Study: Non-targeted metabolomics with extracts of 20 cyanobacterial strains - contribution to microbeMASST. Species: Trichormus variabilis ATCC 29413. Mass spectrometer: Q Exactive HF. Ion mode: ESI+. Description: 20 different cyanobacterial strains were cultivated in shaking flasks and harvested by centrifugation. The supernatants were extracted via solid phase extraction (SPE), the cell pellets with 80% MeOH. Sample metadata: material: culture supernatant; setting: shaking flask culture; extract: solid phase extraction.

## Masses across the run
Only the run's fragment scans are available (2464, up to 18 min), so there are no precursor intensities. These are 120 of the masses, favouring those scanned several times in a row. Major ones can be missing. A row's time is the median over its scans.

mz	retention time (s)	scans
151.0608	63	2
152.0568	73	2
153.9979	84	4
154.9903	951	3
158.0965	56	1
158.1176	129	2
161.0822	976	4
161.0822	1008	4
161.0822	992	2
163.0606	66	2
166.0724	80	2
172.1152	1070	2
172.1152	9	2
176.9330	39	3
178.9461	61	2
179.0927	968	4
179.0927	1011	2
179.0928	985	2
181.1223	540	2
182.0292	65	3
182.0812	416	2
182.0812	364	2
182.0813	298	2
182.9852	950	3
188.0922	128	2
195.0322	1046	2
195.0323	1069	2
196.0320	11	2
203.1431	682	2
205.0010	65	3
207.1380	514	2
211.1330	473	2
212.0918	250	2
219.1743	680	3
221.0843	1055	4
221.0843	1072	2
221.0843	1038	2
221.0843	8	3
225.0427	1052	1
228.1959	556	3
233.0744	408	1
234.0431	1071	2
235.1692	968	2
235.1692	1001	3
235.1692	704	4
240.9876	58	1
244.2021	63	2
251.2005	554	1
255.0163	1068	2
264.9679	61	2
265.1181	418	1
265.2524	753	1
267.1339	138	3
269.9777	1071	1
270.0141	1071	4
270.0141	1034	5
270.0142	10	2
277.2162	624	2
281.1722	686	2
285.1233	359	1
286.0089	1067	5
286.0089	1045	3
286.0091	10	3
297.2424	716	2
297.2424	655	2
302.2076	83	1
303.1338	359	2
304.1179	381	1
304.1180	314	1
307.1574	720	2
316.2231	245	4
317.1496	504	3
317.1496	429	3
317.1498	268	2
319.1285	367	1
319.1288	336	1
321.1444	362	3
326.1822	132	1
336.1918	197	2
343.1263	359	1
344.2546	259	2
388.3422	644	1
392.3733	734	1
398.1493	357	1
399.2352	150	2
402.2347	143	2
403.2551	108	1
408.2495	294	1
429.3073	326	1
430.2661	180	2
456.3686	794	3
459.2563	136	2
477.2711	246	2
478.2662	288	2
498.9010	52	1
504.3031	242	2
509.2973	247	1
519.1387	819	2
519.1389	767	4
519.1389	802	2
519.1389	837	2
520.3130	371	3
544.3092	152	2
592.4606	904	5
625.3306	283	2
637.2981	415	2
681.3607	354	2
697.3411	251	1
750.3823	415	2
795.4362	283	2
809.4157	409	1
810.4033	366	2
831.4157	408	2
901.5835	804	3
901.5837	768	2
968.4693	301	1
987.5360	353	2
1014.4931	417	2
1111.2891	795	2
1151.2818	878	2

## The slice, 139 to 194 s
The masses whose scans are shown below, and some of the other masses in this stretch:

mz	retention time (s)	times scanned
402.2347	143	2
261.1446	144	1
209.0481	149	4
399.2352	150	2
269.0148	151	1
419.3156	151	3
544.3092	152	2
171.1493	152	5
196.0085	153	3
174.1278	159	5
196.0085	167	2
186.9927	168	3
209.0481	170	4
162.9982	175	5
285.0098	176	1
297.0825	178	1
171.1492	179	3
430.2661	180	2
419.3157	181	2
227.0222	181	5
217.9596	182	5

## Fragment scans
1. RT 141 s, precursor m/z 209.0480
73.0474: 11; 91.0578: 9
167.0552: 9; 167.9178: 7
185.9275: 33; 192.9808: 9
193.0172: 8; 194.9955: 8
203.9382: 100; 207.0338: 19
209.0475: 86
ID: Reads as inorganic or metal-containing ion. Confidence 0.80.

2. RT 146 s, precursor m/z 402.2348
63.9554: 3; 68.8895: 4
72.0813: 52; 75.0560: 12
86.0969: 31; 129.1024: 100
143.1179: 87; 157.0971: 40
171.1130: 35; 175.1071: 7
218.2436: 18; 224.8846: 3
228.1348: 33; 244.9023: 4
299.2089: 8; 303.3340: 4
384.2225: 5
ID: Likely formula C17H31N5O6 ([M+H]+, ion C17H32N5O6+). Confidence 0.94. Class: Polypeptides.
Peak assignments: 299.2089 = C14H27N4O3+ | 228.1348 = C10H18N3O3+ | 171.1130 = C8H15N2O2+ | 157.0971 = C7H13N2O2+ | 143.1179 = C7H15N2O+ | 129.1024 = C6H13N2O+ | 86.0969 = C5H12N+ | 75.0560 = C2H7N2O+ | 72.0813 = C4H10N+

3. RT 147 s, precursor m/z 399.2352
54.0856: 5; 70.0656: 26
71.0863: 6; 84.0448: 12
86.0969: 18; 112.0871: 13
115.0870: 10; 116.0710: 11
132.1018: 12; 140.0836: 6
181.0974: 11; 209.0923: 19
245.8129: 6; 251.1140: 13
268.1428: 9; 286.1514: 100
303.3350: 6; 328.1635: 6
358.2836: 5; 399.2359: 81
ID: Tentatively Pyroglutamylisoleucylarginine, CCC(C)C(NC(=O)C1CCC(=O)N1)C(=O)NC(CCCN=C(N)N)C(=O)O or a related isomer (C17H30N6O5, [M+H]+). Confidence 0.60.
Peak assignments: 399.2359 = precursor | 286.1514 = C11H20N5O4+ | 251.1140 = C11H15N4O3+ | 209.0923 = C10H13N2O3+ | 181.0974 = C9H13N2O2+ | 132.1018 = C6H14NO2+ | 116.0710 = C5H10NO2+ | 115.0870 = C5H11N2O+ | 112.0871 = C5H10N3+ | 86.0969 = C5H12N+ | 84.0448 = C4H6NO+ | 71.0863 = C5H11+ | 70.0656 = C4H8N+

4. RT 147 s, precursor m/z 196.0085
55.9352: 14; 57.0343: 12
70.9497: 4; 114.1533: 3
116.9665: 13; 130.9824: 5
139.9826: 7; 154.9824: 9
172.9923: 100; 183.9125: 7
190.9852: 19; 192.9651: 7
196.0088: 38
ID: Reads as inorganic or metal-containing ion. Confidence 0.80.

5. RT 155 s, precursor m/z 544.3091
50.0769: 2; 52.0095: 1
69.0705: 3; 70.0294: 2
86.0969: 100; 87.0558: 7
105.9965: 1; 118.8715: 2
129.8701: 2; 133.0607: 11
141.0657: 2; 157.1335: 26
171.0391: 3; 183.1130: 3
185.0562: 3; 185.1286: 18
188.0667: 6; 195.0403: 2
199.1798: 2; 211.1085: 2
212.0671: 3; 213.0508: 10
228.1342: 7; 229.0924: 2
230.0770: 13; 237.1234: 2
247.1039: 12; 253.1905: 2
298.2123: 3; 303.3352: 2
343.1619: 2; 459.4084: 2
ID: The ion is C23H42N7O8+. Confidence 1.00. Class: Carboxylic acids and derivatives.
Peak assignments: 247.1039 = C8H15N4O5+ | 230.0770 = C8H12N3O5+ | 228.1342 = C10H18N3O3+ | 213.0508 = C8H9N2O5+ | 188.0667 = C6H10N3O4+ | 185.1286 = C9H17N2O2+ | 157.1335 = C8H17N2O+ | 133.0607 = C4H9N2O3+ | 87.0558 = C3H7N2O+ | 86.0969 = C5H12N+

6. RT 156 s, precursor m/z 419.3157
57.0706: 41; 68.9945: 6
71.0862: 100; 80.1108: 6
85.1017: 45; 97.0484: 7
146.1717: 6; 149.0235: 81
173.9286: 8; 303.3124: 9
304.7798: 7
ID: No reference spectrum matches. Candidate ion formulas, none certain: C26H43O4+, score 0.88. The first would be C26H42O4 as [M+H]+. Assuming C26H43O4+: assigned product ions: 149.0235 C8H5O3+, 85.1017 C6H13+, 71.0862 C5H11+, 57.0706 C4H9+.

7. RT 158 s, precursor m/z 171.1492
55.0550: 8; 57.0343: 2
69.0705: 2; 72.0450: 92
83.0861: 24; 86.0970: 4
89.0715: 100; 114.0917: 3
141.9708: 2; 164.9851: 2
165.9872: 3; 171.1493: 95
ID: Likely formula C9H18N2O ([M+H]+, ion C9H19N2O+). Confidence 0.90.
Peak assignments: 171.1493 = precursor | 89.0715 = C3H9N2O+ | 83.0861 = C6H11+ | 72.0450 = C3H6NO+ | 55.0550 = C4H7+
Chance of each structure for C9H18N2O [M+H]+: 3-Cyclohexyl-1,1-dimethylurea, CN(C)C(=O)NC1CCCCC1: 0.28 | not listed: 0.72

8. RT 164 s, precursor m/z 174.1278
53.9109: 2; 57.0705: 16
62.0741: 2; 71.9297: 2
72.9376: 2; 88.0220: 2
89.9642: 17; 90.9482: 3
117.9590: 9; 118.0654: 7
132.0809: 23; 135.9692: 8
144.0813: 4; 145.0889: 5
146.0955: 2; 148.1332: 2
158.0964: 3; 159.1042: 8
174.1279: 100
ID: [M+H]+ of C12H15N; best candidate, uncertain: 2,2,4-Trimethyl-1,2-dihydroquinoline, CC1=CC(C)(C)Nc2ccccc21. Confidence 0.60.
Peak assignments: 174.1279 = precursor | 159.1042 = C11H13N+• | 158.0964 = C11H12N+ | 145.0889 = C10H11N+• | 144.0813 = C10H10N+ | 132.0809 = C9H10N+ | 118.0654 = C8H8N+ | 57.0705 = C4H9+
Chance of each structure for C12H15N [M+H]+: 2,2,4-Trimethyl-1,2-dihydroquinoline, CC1=CC(C)(C)Nc2ccccc21: 0.60 | 3-tert-butyl-1H-indole, CC(C)(C)c1c[nH]c2ccccc12: 0.06 | 2-tert-butyl-3H-indole, CC(C)(C)C1=Nc2ccccc2C1: 0.04 | not listed: 0.30

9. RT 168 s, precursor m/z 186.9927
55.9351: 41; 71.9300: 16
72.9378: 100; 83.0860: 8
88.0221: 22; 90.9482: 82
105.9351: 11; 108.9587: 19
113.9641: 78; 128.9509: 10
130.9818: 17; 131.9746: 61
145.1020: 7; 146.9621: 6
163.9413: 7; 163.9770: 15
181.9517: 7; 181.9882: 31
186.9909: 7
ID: Reads as inorganic or metal-containing ion. Confidence 0.80.

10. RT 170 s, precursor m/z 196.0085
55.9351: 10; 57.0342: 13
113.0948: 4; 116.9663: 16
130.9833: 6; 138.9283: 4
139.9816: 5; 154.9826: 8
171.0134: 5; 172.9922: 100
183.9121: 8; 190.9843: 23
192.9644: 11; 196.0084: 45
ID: Reads as inorganic or metal-containing ion. Confidence 0.80.

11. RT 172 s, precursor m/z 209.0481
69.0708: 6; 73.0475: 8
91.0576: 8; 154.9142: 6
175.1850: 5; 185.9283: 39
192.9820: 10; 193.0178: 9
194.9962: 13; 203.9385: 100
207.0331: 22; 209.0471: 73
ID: Reads as inorganic or metal-containing ion. This scan alone may not settle the call. Confidence 0.78.

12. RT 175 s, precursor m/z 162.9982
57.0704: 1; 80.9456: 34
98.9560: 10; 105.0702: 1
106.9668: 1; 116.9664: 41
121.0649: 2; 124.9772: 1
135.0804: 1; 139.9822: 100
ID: Reads as inorganic or metal-containing ion. Confidence 0.80.

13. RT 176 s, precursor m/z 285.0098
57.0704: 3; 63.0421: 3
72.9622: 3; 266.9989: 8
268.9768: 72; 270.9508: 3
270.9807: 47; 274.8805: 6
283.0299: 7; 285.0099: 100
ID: Reads as inorganic or metal-containing ion. Confidence 0.80.

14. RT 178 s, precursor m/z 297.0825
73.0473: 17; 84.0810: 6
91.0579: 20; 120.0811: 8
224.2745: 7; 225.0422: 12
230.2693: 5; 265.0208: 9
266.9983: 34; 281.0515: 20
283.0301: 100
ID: Likely iron adduct ion: FeC10H25O4S+. Confidence 0.68.

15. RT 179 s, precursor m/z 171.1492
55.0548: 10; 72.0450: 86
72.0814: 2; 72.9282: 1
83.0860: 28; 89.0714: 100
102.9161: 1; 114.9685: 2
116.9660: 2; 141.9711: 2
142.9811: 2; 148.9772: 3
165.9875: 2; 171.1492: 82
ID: Likely formula C9H18N2O ([M+H]+, ion C9H19N2O+). Confidence 0.90.
Peak assignments: 171.1492 = precursor | 89.0714 = C3H9N2O+ | 83.0860 = C6H11+ | 72.0450 = C3H6NO+ | 55.0548 = C4H7+
Chance of each structure for C9H18N2O [M+H]+: 3-Cyclohexyl-1,1-dimethylurea, CN(C)C(=O)NC1CCCCC1: 0.28 | not listed: 0.72

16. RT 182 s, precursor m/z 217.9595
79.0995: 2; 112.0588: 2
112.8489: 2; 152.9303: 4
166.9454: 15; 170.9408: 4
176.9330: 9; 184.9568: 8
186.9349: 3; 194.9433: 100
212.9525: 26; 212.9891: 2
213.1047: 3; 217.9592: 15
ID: Reads as inorganic or metal-containing ion. Confidence 0.80.

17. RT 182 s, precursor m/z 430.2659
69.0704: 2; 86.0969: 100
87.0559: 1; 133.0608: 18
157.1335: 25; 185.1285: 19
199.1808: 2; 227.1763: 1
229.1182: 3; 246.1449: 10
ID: Likely formula C19H35N5O6 ([M+H]+, ion C19H36N5O6+). Confidence 0.99.
Peak assignments: 246.1449 = C10H20N3O4+ | 185.1285 = C9H17N2O2+ | 157.1335 = C8H17N2O+ | 133.0608 = C4H9N2O3+ | 86.0969 = C5H12N+

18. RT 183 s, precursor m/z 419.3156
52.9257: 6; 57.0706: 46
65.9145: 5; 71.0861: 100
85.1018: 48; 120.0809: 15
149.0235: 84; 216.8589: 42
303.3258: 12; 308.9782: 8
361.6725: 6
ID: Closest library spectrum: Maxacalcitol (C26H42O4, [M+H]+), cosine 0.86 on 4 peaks; too weak to name it. Candidate ion formulas, none certain: C26H43O4+, score 0.79. The first would be C26H42O4 as [M+H]+. Assuming C26H43O4+: peaks explained: 149.0235 C8H5O3+, 85.1018 C6H13+, 71.0861 C5H11+, 57.0706 C4H9+.

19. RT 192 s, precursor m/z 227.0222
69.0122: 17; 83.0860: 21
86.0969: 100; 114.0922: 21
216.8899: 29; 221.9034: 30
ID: Reads as inorganic or metal-containing ion. This scan alone may not settle the call. Confidence 0.78.

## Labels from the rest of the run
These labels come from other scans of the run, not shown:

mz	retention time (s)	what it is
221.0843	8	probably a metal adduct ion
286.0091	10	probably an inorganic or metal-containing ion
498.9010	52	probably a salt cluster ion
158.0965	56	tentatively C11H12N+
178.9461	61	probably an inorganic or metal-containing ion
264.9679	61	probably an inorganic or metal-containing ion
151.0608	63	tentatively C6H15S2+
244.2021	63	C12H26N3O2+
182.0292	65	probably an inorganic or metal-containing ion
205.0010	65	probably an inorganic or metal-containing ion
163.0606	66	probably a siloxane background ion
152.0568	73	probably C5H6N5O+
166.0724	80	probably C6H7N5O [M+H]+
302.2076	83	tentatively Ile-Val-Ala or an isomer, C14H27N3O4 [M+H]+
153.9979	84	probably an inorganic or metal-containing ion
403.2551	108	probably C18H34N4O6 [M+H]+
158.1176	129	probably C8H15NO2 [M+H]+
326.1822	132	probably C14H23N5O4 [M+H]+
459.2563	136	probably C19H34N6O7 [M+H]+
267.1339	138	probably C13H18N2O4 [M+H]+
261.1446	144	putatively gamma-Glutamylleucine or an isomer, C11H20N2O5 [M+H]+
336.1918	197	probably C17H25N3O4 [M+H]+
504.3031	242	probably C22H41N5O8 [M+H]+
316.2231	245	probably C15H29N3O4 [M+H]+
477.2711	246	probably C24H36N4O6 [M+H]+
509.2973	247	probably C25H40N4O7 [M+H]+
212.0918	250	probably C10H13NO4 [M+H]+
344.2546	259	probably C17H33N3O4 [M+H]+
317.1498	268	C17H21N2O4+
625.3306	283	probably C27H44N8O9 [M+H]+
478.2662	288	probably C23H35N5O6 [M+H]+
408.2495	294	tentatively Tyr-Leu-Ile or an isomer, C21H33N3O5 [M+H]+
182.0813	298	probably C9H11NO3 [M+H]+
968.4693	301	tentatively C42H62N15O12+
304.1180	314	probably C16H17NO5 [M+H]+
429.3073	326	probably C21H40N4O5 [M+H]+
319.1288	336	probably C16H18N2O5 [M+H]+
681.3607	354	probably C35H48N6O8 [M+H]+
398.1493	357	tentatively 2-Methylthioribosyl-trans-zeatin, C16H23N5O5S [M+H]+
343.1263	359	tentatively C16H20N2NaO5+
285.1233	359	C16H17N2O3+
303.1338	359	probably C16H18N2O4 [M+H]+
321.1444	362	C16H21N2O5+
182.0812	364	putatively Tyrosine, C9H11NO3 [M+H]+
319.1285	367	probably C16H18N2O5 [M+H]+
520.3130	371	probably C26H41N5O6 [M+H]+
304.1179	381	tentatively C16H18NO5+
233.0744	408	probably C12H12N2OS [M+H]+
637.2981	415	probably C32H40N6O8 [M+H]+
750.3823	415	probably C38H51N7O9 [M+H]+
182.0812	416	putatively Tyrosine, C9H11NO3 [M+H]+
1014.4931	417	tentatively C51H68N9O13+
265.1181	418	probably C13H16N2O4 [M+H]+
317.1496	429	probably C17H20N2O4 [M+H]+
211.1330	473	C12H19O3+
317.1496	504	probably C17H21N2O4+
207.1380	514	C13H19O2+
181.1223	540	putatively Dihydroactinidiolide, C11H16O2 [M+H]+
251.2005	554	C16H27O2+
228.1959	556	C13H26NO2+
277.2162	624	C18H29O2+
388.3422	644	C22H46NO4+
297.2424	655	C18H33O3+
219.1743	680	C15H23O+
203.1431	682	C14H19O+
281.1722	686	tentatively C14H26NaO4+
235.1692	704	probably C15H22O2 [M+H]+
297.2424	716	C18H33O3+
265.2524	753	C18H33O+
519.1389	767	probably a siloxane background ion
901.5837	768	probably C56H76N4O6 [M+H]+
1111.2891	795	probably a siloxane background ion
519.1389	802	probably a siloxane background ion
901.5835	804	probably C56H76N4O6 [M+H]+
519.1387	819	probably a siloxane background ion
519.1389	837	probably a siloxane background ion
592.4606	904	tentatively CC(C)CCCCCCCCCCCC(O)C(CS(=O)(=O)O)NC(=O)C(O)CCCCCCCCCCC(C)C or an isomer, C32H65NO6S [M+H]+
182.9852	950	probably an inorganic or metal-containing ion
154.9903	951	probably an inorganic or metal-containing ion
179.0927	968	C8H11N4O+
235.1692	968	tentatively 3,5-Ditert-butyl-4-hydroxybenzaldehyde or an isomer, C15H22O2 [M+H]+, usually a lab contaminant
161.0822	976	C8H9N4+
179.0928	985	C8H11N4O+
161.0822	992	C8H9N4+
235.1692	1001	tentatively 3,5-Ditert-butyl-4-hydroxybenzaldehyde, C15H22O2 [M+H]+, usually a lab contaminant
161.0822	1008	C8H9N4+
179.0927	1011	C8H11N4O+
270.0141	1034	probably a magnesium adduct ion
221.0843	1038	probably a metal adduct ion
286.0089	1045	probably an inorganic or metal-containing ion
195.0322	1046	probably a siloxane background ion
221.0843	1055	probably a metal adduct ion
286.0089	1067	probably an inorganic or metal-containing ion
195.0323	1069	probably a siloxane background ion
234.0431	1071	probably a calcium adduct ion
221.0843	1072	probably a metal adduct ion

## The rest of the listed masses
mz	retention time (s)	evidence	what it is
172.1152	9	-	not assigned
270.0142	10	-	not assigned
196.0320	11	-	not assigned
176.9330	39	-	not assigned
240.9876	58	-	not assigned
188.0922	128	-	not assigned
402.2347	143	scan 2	probably C17H31N5O6 [M+H]+
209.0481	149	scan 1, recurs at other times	probably an inorganic or metal-containing ion (perhaps background, or a peak's tail)
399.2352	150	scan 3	tentatively Pyroglutamylisoleucylarginine or an isomer, C17H30N6O5 [M+H]+
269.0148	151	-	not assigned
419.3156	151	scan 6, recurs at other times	not assigned (perhaps background, or a peak's tail)
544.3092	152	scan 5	C23H42N7O8+
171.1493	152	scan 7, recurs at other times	probably C9H18N2O [M+H]+ (perhaps background, or a peak's tail)
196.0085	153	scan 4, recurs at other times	probably an inorganic or metal-containing ion (perhaps background, or a peak's tail)
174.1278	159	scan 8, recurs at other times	tentatively 2,2,4-Trimethyl-1,2-dihydroquinoline, C12H15N [M+H]+, usually a lab contaminant (perhaps background, or a peak's tail)
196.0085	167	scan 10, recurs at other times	probably an inorganic or metal-containing ion (perhaps background, or a peak's tail)
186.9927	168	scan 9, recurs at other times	probably an inorganic or metal-containing ion (perhaps background, or a peak's tail)
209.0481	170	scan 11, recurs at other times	probably an inorganic or metal-containing ion (perhaps background, or a peak's tail)
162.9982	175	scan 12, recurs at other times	probably an inorganic or metal-containing ion (perhaps background, or a peak's tail)
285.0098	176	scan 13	probably an inorganic or metal-containing ion
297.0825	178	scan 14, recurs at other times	probably an iron adduct ion (perhaps background, or a peak's tail)
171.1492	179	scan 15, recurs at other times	probably C9H18N2O [M+H]+ (perhaps background, or a peak's tail)
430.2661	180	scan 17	probably C19H35N5O6 [M+H]+
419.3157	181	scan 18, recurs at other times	not assigned (perhaps background, or a peak's tail)
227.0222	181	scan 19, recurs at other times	probably an inorganic or metal-containing ion (perhaps background, or a peak's tail)
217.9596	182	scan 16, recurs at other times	probably an inorganic or metal-containing ion (perhaps background, or a peak's tail)
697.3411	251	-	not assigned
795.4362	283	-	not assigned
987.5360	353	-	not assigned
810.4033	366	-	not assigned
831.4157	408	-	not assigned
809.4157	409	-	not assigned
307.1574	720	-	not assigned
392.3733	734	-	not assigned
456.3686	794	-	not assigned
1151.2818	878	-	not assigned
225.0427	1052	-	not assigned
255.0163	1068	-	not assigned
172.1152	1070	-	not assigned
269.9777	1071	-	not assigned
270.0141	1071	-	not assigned